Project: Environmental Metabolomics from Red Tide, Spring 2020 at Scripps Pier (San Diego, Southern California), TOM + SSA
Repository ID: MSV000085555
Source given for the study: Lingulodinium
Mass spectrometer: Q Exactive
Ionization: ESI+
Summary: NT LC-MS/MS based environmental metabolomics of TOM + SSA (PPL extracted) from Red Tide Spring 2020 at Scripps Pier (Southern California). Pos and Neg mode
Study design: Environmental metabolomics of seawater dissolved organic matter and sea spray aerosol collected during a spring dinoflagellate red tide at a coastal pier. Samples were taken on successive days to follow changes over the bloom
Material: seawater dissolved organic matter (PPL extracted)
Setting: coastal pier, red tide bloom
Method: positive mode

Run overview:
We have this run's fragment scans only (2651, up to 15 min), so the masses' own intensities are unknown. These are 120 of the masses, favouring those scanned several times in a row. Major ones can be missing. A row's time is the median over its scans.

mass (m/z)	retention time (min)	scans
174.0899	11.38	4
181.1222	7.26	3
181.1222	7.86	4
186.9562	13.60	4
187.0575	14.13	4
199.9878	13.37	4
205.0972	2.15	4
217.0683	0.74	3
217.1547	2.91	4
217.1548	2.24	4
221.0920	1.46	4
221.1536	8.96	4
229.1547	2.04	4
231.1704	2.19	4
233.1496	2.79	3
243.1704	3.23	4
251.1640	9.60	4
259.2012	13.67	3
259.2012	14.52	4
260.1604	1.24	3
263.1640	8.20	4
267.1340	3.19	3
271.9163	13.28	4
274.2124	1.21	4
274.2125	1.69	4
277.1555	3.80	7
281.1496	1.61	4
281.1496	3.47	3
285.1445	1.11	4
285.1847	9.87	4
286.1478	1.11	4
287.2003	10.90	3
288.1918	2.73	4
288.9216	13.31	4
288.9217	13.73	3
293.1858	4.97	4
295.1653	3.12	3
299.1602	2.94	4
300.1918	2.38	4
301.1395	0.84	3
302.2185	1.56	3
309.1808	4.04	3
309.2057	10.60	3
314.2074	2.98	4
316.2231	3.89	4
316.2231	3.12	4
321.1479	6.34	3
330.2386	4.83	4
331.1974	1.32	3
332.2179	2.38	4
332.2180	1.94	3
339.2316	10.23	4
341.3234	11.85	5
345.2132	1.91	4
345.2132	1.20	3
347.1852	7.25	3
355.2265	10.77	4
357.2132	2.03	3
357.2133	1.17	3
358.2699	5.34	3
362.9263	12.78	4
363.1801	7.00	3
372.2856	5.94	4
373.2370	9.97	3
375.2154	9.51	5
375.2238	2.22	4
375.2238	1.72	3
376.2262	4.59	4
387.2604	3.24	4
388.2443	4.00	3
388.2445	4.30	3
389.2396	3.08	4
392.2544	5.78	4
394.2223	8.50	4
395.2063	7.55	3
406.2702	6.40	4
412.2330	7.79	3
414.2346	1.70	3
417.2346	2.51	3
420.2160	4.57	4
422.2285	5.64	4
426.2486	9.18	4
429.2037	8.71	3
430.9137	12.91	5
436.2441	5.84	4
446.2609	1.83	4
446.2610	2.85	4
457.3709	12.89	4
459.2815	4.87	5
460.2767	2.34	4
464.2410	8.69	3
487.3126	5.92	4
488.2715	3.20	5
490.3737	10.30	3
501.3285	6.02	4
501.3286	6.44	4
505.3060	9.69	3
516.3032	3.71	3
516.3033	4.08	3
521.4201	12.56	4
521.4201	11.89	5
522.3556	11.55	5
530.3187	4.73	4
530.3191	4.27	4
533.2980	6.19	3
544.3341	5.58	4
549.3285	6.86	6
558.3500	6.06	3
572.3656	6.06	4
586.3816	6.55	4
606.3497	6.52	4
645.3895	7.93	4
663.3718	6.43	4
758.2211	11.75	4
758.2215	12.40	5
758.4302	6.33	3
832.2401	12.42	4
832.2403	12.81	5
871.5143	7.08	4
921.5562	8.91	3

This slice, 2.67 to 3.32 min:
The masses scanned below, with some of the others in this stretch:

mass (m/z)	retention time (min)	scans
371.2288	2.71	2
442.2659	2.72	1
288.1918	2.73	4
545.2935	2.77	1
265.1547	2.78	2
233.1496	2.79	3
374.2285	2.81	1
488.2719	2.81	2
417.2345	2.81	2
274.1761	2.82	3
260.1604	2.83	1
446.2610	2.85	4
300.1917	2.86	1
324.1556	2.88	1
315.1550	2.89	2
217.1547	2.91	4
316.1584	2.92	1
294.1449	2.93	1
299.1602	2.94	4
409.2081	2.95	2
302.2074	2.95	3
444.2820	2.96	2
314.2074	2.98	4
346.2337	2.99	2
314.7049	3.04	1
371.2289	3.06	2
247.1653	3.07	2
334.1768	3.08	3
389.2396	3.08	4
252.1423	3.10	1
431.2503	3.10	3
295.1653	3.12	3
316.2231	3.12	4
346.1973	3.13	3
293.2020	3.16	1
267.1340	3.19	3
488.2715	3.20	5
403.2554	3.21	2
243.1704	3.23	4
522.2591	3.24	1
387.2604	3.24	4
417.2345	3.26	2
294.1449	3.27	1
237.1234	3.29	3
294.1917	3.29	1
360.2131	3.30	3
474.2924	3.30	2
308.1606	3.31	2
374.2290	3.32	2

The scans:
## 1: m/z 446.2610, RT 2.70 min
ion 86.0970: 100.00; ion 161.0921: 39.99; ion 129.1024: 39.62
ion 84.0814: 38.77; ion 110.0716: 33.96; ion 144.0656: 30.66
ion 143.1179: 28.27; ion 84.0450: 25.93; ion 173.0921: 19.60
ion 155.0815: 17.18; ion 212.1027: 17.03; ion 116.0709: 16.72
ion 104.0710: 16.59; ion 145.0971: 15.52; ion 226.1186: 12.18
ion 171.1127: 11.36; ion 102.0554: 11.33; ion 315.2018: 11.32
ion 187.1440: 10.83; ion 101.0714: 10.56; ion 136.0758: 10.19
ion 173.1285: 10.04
Best ion formula, uncertain: C19H36N5O7+. This ion alone may not settle the call. (p = 0.64).
Fragment ions:
226.1186: C10H16N3O3+
212.1027: C9H14N3O3+
187.1440: C9H19N2O2+
173.1285: C8H17N2O2+
173.0921: C7H13N2O3+
171.1127: C8H15N2O2+
161.0921: C6H13N2O3+
155.0815: C7H11N2O2+
145.0971: C6H13N2O2+
144.0656: C6H10NO3+
143.1179: C7H15N2O+
136.0758: C8H10NO+
116.0709: C5H10NO2+
110.0716: C5H8N3+
104.0710: C4H10NO2+
102.0554: C4H8NO2+
101.0714: C4H9N2O+
86.0970: C5H12N+
84.0814: C5H10N+
84.0450: C4H6NO+

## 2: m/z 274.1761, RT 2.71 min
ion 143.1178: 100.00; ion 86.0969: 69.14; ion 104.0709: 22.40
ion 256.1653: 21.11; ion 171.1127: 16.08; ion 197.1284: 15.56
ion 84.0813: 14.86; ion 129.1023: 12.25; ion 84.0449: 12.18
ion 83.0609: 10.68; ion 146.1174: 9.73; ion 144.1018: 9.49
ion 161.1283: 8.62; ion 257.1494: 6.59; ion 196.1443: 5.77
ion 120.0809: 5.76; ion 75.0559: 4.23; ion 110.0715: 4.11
Likely formula C12H23N3O4 ([M+H]+, ion C12H24N3O4+). (p = 0.98).
Fragment ions:
257.1494: C12H21N2O4+ (NH3 lost)
256.1653: C12H22N3O3+ (H2O lost)
197.1284: C10H17N2O2+ (C2H7NO2 lost)
196.1443: C10H18N3O+ (C2H6O3 lost)
171.1127: C8H15N2O2+ (C4H9NO2 lost)
161.1283: C7H17N2O2+ (C5H7NO2 lost)
146.1174: C7H16NO2+ (C5H8N2O2 lost)
144.1018: C7H14NO2+ (C5H10N2O2 lost)
143.1178: C7H15N2O+ (C5H9NO3 lost)
110.0715: C5H8N3+ (C7H16O4 lost)
104.0709: C4H10NO2+ (C8H14N2O2 lost)
86.0969: C5H12N+ (C7H12N2O4 lost)
84.0813: C5H10N+ (C7H14N2O4 lost)
84.0449: C4H6NO+ (C8H18N2O3 lost)
83.0609: C4H7N2+ (C8H17NO4 lost)
75.0559: C2H7N2O+ (C10H17NO3 lost)

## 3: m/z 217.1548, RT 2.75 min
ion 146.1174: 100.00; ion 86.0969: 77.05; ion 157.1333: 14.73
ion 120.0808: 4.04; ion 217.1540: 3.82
Likely formula C10H20N2O3 ([M+H]+, ion C10H21N2O3+). (p = 0.99).
Fragment ions:
217.1540: C10H21N2O3+ precursor
157.1333: C8H17N2O+ (C2H4O2 lost)
146.1174: C7H16NO2+ (C3H5NO lost)
86.0969: C5H12N+ (C5H9NO3 lost)

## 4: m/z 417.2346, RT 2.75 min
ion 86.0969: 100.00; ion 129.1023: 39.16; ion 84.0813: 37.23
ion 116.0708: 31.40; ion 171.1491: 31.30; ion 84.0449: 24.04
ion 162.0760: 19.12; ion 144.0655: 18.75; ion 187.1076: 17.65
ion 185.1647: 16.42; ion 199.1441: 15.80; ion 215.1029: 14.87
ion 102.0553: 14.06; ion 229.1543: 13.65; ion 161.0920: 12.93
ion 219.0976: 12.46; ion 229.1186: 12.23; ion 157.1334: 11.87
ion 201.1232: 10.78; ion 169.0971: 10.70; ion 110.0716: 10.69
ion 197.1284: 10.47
Best ion formula, uncertain: C18H33N4O7+. (p = 0.59).
Fragment ions:
229.1543: C11H21N2O3+ (C7H12N2O4 lost)
229.1186: C10H17N2O4+ (C8H16N2O3 lost)
219.0976: C8H15N2O5+ (C10H18N2O2 lost)
215.1029: C9H15N2O4+
201.1232: C9H17N2O3+
199.1441: C10H19N2O2+
197.1284: C10H17N2O2+
187.1076: C8H15N2O3+
185.1647: C10H21N2O+
171.1491: C9H19N2O+
169.0971: C8H13N2O2+
162.0760: C6H12NO4+
161.0920: C6H13N2O3+
157.1334: C8H17N2O+
144.0655: C6H10NO3+
116.0708: C5H10NO2+
110.0716: C5H8N3+
102.0553: C4H8NO2+
86.0969: C5H12N+
84.0813: C5H10N+
84.0449: C4H6NO+

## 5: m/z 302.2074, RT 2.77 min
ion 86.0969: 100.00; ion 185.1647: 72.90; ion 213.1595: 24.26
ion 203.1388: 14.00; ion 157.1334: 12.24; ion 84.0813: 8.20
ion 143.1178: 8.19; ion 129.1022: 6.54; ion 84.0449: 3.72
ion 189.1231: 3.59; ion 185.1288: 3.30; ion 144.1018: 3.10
Likely formula C14H27N3O4 ([M+H]+, ion C14H28N3O4+). (p = 0.97).
Fragment ions:
213.1595: C11H21N2O2+ (C3H7NO2 lost)
203.1388: C9H19N2O3+ (C5H9NO lost)
185.1647: C10H21N2O+ (C4H7NO3 lost)
157.1334: C8H17N2O+ (C6H11NO3 lost)
143.1178: C7H15N2O+ (C7H13NO3 lost)
86.0969: C5H12N+
84.0813: C5H10N+

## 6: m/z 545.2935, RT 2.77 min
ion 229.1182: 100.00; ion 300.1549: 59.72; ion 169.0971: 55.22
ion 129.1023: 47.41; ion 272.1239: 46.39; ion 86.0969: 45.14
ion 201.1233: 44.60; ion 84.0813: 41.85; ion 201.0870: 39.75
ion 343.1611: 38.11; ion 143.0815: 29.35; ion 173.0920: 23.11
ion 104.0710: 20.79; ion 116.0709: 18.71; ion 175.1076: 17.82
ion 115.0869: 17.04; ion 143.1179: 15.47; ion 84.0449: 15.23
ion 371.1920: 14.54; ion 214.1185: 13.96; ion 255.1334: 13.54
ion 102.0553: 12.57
Best ion formula, uncertain: C23H41N6O9+. The call may need more than this one scan. (p = 0.51).
Fragment ions:
371.1920: C16H27N4O6+ (C7H14N2O3 lost)
343.1611: C14H23N4O6+
300.1549: C13H22N3O5+
272.1239: C11H18N3O5+
255.1334: C12H19N2O4+
229.1182: C10H17N2O4+
214.1185: C9H16N3O3+
201.1233: C9H17N2O3+
201.0870: C8H13N2O4+
175.1076: C7H15N2O3+
173.0920: C7H13N2O3+
169.0971: C8H13N2O2+
143.1179: C7H15N2O+
143.0815: C6H11N2O2+
116.0709: C5H10NO2+
115.0869: C5H11N2O+
104.0710: C4H10NO2+
102.0553: C4H8NO2+
86.0969: C5H12N+
84.0813: C5H10N+
84.0449: C4H6NO+

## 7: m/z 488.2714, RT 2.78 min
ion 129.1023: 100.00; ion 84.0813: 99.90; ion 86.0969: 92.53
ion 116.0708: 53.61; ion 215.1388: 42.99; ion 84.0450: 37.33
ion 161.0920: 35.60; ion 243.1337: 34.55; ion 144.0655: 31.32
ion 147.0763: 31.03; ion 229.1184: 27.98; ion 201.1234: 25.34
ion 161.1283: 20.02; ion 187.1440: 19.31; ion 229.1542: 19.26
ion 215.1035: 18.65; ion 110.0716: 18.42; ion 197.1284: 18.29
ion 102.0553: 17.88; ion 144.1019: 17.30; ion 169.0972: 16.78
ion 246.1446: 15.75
Best ion formula, uncertain: C21H38N5O8+. This ion alone may not settle the call. (p = 0.68).
Fragment ions:
246.1446: C10H20N3O4+
243.1337: C11H19N2O4+
229.1542: C11H21N2O3+
229.1184: C10H17N2O4+
215.1388: C10H19N2O3+
215.1035: C9H15N2O4+
201.1234: C9H17N2O3+
197.1284: C10H17N2O2+
187.1440: C9H19N2O2+
169.0972: C8H13N2O2+
161.1283: C7H17N2O2+
161.0920: C6H13N2O3+
147.0763: C5H11N2O3+
144.1019: C7H14NO2+
144.0655: C6H10NO3+
116.0708: C5H10NO2+
110.0716: C5H8N3+
102.0553: C4H8NO2+
86.0969: C5H12N+
84.0813: C5H10N+
84.0450: C4H6NO+

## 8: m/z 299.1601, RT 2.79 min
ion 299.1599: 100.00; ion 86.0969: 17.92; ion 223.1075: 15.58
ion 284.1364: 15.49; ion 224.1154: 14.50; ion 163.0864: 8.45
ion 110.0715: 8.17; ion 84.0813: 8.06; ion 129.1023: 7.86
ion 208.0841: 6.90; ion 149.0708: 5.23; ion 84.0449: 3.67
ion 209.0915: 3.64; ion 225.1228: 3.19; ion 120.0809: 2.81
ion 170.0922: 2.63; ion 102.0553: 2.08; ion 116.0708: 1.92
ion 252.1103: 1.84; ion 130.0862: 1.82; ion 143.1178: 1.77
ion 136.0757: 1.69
Best ion formula, uncertain: C14H23N2O5+. This ion alone may not settle the call. (p = 0.76).
Fragment ions:
299.1599: C14H23N2O5+ precursor
284.1364: C13H20N2O5+•
252.1103: C12H16N2O4+•
225.1228: C11H17N2O3+ (C3H6O2 lost)
224.1154: C11H16N2O3+•
223.1075: C11H15N2O3+ (C3H8O2 lost)
209.0915: C10H13N2O3+ (C4H10O2 lost)
208.0841: C10H12N2O3+•
163.0864: C9H11N2O+ (C5H12O4 lost)
149.0708: C8H9N2O+ (C6H14O4 lost)
143.1178: C7H15N2O+ (C7H8O4 lost)
136.0757: C8H10NO+ (C6H13NO4 lost)
130.0862: C6H12NO2+ (C8H11NO3 lost)
116.0708: C5H10NO2+ (C9H13NO3 lost)
102.0553: C4H8NO2+ (C10H15NO3 lost)
86.0969: C5H12N+
84.0813: C5H10N+
84.0449: C4H6NO+

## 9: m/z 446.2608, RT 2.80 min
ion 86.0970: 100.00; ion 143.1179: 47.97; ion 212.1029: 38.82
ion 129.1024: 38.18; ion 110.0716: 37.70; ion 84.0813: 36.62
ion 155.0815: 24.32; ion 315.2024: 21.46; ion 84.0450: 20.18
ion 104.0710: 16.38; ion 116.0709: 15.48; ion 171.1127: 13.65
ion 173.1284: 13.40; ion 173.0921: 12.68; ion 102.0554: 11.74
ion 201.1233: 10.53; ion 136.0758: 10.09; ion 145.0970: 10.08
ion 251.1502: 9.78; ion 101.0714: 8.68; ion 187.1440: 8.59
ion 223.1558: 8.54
Best ion formula, uncertain: C19H36N5O7+. The call may need more than this one scan. (p = 0.55).
Fragment ions:
315.2024: C14H27N4O4+ (C5H9NO3 lost)
251.1502: C12H19N4O2+ (C7H17NO5 lost)
223.1558: C11H19N4O+
212.1029: C9H14N3O3+
201.1233: C9H17N2O3+
187.1440: C9H19N2O2+
173.1284: C8H17N2O2+
173.0921: C7H13N2O3+
171.1127: C8H15N2O2+
155.0815: C7H11N2O2+
145.0970: C6H13N2O2+
143.1179: C7H15N2O+
136.0758: C8H10NO+
116.0709: C5H10NO2+
110.0716: C5H8N3+
104.0710: C4H10NO2+
102.0554: C4H8NO2+
101.0714: C4H9N2O+
86.0970: C5H12N+
84.0813: C5H10N+
84.0450: C4H6NO+

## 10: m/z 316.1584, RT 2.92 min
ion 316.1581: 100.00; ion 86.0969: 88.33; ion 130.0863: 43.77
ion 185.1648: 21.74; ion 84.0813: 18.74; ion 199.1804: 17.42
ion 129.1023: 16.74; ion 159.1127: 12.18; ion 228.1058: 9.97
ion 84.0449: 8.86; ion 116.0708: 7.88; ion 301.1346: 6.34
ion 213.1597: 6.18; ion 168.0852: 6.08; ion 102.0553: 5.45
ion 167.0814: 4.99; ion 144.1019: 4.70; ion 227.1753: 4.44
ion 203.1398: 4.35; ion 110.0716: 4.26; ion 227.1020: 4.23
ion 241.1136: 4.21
Fragments with one fitting formula: 159.1127 C7H15N2O2+, 144.1019 C7H14NO2+, 130.0863 C6H12NO2+, 116.0708 C5H10NO2+, 102.0553 C4H8NO2+, 86.0969 C5H12N+, 84.0813 C5H10N+, 84.0449 C4H6NO+.

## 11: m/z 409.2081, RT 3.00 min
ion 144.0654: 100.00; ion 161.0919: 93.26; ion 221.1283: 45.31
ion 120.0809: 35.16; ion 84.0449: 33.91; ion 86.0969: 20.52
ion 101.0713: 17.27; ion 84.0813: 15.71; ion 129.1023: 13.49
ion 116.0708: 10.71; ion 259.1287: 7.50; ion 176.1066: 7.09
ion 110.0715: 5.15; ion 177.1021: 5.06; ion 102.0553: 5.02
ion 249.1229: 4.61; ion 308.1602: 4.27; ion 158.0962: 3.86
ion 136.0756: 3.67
Likely formula C19H28N4O6 ([M+H]+, ion C19H29N4O6+). (p = 1.00).
Fragment ions:
308.1602: C15H22N3O4+ (C4H7NO2 lost)
259.1287: C11H19N2O5+ (C8H10N2O lost)
249.1229: C13H17N2O3+ (C6H12N2O3 lost)
221.1283: C12H17N2O2+ (C7H12N2O4 lost)
177.1021: C10H13N2O+
176.1066: C11H14NO+
161.0919: C6H13N2O3+
144.0654: C6H10NO3+
116.0708: C5H10NO2+
110.0715: C5H8N3+
102.0553: C4H8NO2+
101.0713: C4H9N2O+
86.0969: C5H12N+
84.0813: C5H10N+
84.0449: C4H6NO+

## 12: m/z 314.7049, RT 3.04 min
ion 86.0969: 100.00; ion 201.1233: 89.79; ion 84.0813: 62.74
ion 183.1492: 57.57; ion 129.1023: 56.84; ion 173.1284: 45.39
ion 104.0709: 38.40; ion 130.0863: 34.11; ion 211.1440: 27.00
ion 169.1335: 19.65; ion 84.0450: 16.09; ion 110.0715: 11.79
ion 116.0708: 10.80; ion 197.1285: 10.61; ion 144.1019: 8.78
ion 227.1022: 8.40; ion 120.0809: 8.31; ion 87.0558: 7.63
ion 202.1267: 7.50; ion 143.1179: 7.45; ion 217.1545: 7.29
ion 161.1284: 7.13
Fragments with one fitting formula: 110.0715 C5H8N3+, 104.0709 C4H10NO2+, 87.0558 C3H7N2O+, 86.0969 C5H12N+, 84.0813 C5H10N+, 84.0450 C4H6NO+.

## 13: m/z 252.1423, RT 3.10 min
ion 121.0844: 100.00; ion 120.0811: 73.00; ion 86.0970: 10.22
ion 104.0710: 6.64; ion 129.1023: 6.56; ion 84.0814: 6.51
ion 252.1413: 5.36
Best ion formula, uncertain: C13H19N2O3+. The selected precursor is its M+1 isotope peak.

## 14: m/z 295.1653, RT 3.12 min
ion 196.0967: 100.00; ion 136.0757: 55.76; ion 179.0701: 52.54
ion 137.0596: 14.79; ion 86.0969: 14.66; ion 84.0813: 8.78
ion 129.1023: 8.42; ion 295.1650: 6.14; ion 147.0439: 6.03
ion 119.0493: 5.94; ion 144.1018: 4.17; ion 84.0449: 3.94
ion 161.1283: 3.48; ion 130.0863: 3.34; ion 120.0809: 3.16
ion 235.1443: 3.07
Likely formula C15H22N2O4 ([M+H]+, ion C15H23N2O4+). (p = 0.98).
Fragment ions:
295.1650: C15H23N2O4+ precursor
196.0967: C10H14NO3+ (C5H9NO lost)
179.0701: C10H11O3+ (C5H12N2O lost)
147.0439: C9H7O2+ (C6H16N2O2 lost)
144.1018: C7H14NO2+ (C8H9NO2 lost)
137.0596: C8H9O2+ (C7H14N2O2 lost)
136.0757: C8H10NO+ (C7H13NO3 lost)
119.0493: C8H7O+ (C7H16N2O3 lost)
86.0969: C5H12N+
84.0813: C5H10N+
Ranked candidates for C15H22N2O4 [M+H]+:
18% COC(=O)C(Cc1ccc(O)cc1)NC(=O)C(N)C(C)C
82% other

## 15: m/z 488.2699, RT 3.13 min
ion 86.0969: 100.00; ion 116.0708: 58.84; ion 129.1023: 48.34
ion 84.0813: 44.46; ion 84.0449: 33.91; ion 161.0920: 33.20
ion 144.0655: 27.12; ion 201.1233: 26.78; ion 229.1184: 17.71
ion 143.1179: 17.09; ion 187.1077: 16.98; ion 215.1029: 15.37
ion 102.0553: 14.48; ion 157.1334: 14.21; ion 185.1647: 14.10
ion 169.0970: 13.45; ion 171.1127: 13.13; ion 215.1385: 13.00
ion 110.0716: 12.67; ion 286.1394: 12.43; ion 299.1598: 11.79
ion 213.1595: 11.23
Likely formula C21H37N5O8 ([M+H]+, ion C21H38N5O8+). A better scan would help confirm this. (p = 0.72).
Fragment ions:
299.1598: C14H23N2O5+ (C7H15N3O3 lost)
286.1394: C12H20N3O5+
229.1184: C10H17N2O4+
215.1385: C10H19N2O3+
215.1029: C9H15N2O4+
213.1595: C11H21N2O2+
201.1233: C9H17N2O3+
187.1077: C8H15N2O3+
185.1647: C10H21N2O+
171.1127: C8H15N2O2+
169.0970: C8H13N2O2+
161.0920: C6H13N2O3+
157.1334: C8H17N2O+
144.0655: C6H10NO3+
143.1179: C7H15N2O+
116.0708: C5H10NO2+
110.0716: C5H8N3+
102.0553: C4H8NO2+
86.0969: C5H12N+
84.0813: C5H10N+
84.0449: C4H6NO+

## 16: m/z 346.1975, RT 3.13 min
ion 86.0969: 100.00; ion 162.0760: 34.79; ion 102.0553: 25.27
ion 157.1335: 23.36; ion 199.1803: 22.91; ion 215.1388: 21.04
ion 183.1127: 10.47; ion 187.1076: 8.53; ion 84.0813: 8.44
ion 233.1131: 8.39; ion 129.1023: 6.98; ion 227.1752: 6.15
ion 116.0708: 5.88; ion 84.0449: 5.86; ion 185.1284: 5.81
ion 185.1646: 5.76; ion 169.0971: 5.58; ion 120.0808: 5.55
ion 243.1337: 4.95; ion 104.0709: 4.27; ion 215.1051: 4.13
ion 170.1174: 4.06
Likely formula C15H27N3O6 ([M+H]+, ion C15H28N3O6+). (p = 1.00).
Fragment ions:
243.1337: C11H19N2O4+ (C4H9NO2 lost)
233.1131: C9H17N2O5+ (C6H11NO lost)
227.1752: C12H23N2O2+ (C3H5NO4 lost)
215.1388: C10H19N2O3+ (C5H9NO3 lost)
199.1803: C11H23N2O+ (C4H5NO5 lost)
187.1076: C8H15N2O3+ (C7H13NO3 lost)
185.1646: C10H21N2O+ (C5H7NO5 lost)
185.1284: C9H17N2O2+ (C6H11NO4 lost)
183.1127: C9H15N2O2+ (C6H13NO4 lost)
170.1174: C9H16NO2+ (C6H12N2O4 lost)
169.0971: C8H13N2O2+ (C7H15NO4 lost)
162.0760: C6H12NO4+ (C9H16N2O2 lost)
157.1335: C8H17N2O+ (C7H11NO5 lost)
116.0708: C5H10NO2+
104.0709: C4H10NO2+
102.0553: C4H8NO2+
86.0969: C5H12N+
84.0813: C5H10N+
84.0449: C4H6NO+

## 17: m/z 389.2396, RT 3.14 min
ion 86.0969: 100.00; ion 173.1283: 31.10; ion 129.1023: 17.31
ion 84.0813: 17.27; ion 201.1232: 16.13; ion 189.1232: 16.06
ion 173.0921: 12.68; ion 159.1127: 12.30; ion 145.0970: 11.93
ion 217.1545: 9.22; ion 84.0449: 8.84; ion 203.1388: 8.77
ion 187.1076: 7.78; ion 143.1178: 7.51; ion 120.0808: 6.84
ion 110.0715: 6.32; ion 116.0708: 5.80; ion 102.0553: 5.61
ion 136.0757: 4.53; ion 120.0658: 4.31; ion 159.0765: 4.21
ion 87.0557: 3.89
Likely formula C17H32N4O6 ([M+H]+, ion C17H33N4O6+). (p = 0.92).
Fragment ions:
217.1545: C10H21N2O3+ (C7H12N2O3 lost)
203.1388: C9H19N2O3+ (C8H14N2O3 lost)
201.1232: C9H17N2O3+ (C8H16N2O3 lost)
189.1232: C8H17N2O3+
187.1076: C8H15N2O3+
173.1283: C8H17N2O2+
173.0921: C7H13N2O3+
159.1127: C7H15N2O2+
159.0765: C6H11N2O3+
145.0970: C6H13N2O2+
143.1178: C7H15N2O+
136.0757: C8H10NO+
116.0708: C5H10NO2+
110.0715: C5H8N3+
102.0553: C4H8NO2+
86.0969: C5H12N+
84.0813: C5H10N+
84.0449: C4H6NO+

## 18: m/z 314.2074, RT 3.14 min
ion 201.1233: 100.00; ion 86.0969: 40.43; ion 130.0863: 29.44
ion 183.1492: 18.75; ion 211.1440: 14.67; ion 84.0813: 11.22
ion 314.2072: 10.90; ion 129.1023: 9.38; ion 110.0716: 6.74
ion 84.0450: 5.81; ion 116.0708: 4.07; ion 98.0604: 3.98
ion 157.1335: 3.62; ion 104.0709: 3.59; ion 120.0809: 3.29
Likely formula C15H27N3O4 ([M+H]+, ion C15H28N3O4+). (p = 0.96).
Fragment ions:
314.2072: C15H28N3O4+ precursor
211.1440: C11H19N2O2+ (C4H9NO2 lost)
201.1233: C9H17N2O3+ (C6H11NO lost)
183.1492: C10H19N2O+ (C5H9NO3 lost)
130.0863: C6H12NO2+ (C9H16N2O2 lost)
116.0708: C5H10NO2+ (C10H18N2O2 lost)
110.0716: C5H8N3+
86.0969: C5H12N+
84.0813: C5H10N+
84.0450: C4H6NO+

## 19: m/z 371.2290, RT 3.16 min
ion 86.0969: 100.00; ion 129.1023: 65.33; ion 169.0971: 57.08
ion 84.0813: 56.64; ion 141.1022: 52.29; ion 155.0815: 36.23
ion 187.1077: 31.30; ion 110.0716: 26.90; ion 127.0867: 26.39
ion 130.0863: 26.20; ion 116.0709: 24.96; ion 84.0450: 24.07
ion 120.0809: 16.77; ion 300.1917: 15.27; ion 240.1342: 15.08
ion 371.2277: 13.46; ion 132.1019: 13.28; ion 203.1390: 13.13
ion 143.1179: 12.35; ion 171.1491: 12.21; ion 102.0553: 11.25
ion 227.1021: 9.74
Comes out with scan 17, and together they fit one molecule, C17H32N4O6, as [M+H]+ there and [M+H-H2O]+ here. The ion is then C17H31N4O5+.
Fragment ions:
371.2277: C17H31N4O5+ precursor
300.1917: C14H26N3O4+ (C3H5NO lost)
240.1342: C11H18N3O3+ (C6H13NO2 lost)
227.1021: C10H15N2O4+ (C7H16N2O lost)
203.1390: C9H19N2O3+ (C8H12N2O2 lost)
187.1077: C8H15N2O3+ (C9H16N2O2 lost)
171.1491: C9H19N2O+
169.0971: C8H13N2O2+
155.0815: C7H11N2O2+
143.1179: C7H15N2O+
141.1022: C7H13N2O+
132.1019: C6H14NO2+
130.0863: C6H12NO2+
127.0867: C6H11N2O+
116.0709: C5H10NO2+
110.0716: C5H8N3+
102.0553: C4H8NO2+
86.0969: C5H12N+
84.0813: C5H10N+
84.0450: C4H6NO+

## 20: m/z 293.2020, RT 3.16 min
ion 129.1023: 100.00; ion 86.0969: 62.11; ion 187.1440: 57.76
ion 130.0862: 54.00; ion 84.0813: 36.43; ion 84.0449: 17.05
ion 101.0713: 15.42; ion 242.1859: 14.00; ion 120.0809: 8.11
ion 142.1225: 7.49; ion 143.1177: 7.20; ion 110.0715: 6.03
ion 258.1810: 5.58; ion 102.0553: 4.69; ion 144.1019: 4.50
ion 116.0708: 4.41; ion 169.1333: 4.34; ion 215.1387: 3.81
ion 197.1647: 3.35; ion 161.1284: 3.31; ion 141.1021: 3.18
Fragments with one fitting formula: 143.1177 C7H15N2O+, 142.1225 C8H16NO+, 130.0862 C6H12NO2+, 101.0713 C4H9N2O+, 86.0969 C5H12N+, 84.0813 C5H10N+, 84.0449 C4H6NO+.

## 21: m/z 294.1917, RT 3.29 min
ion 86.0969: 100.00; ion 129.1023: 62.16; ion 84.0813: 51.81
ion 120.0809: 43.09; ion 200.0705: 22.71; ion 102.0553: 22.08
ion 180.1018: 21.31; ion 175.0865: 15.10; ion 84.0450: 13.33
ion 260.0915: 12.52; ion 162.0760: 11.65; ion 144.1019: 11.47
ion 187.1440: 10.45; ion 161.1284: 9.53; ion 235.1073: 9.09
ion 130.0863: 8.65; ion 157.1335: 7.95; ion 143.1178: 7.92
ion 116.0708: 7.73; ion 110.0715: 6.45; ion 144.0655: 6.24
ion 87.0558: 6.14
Fragments with one fitting formula: 162.0760 C6H12NO4+, 161.1284 C7H17N2O2+, 157.1335 C8H17N2O+, 144.1019 C7H14NO2+, 143.1178 C7H15N2O+, 130.0863 C6H12NO2+, 116.0708 C5H10NO2+, 110.0715 C5H8N3+, 102.0553 C4H8NO2+, 87.0558 C3H7N2O+, 86.0969 C5H12N+, 84.0813 C5H10N+, 84.0450 C4H6NO+.

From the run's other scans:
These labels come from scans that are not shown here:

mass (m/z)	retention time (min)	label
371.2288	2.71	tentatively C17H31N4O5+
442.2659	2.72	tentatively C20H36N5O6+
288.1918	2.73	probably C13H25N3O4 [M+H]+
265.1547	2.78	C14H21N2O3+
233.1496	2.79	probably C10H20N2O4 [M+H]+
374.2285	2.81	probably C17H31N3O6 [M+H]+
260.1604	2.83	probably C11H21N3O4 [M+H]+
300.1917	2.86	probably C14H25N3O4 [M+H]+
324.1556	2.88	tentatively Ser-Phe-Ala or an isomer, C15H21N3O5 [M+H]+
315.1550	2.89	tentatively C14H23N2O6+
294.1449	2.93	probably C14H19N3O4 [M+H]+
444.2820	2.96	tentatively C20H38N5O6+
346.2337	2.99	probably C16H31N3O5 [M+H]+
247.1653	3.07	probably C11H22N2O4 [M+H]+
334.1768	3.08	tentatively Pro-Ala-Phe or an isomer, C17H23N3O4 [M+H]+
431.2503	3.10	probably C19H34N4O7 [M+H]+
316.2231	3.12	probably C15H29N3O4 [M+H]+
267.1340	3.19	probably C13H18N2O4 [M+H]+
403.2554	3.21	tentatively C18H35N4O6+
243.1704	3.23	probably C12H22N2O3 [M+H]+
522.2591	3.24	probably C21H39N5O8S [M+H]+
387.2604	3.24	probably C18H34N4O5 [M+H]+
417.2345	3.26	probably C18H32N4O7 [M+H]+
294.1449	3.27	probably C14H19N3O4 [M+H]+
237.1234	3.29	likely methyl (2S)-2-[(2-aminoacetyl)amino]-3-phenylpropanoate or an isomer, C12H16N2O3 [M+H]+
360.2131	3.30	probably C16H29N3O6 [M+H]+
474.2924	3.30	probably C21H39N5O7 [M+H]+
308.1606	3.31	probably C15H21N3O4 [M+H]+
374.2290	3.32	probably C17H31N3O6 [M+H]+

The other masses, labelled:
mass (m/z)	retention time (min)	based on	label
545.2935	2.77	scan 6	tentatively C23H41N6O9+
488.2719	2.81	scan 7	tentatively C21H38N5O8+
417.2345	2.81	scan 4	tentatively C18H33N4O7+
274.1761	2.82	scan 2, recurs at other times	probably C12H23N3O4 [M+H]+ (perhaps background, or a peak's tail)
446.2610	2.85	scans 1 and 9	tentatively C19H36N5O7+
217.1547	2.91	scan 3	probably C10H20N2O3 [M+H]+
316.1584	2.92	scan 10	unlabelled
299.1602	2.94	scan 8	tentatively C14H23N2O5+
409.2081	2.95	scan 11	probably C19H28N4O6 [M+H]+
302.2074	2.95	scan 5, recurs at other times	probably C14H27N3O4 [M+H]+ (perhaps background, or a peak's tail)
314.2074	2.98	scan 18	probably C15H27N3O4 [M+H]+
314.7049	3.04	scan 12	unlabelled
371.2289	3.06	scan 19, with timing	probably [M+H-H2O]+ of the molecule that gives 389.2396 (C17H32N4O6)
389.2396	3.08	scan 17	probably C17H32N4O6 [M+H]+
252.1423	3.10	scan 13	perhaps an isotope peak of C13H19N2O3+
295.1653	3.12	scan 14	probably C15H22N2O4 [M+H]+
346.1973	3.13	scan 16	probably C15H27N3O6 [M+H]+
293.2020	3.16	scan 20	unlabelled
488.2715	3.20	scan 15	probably C21H37N5O8 [M+H]+
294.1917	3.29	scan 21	unlabelled

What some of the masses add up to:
- At 3.08 min, 2 masses probably come from one molecule, C17H32N4O6: 389.2396 [M+H]+ and 371.2289 [M+H-H2O]+.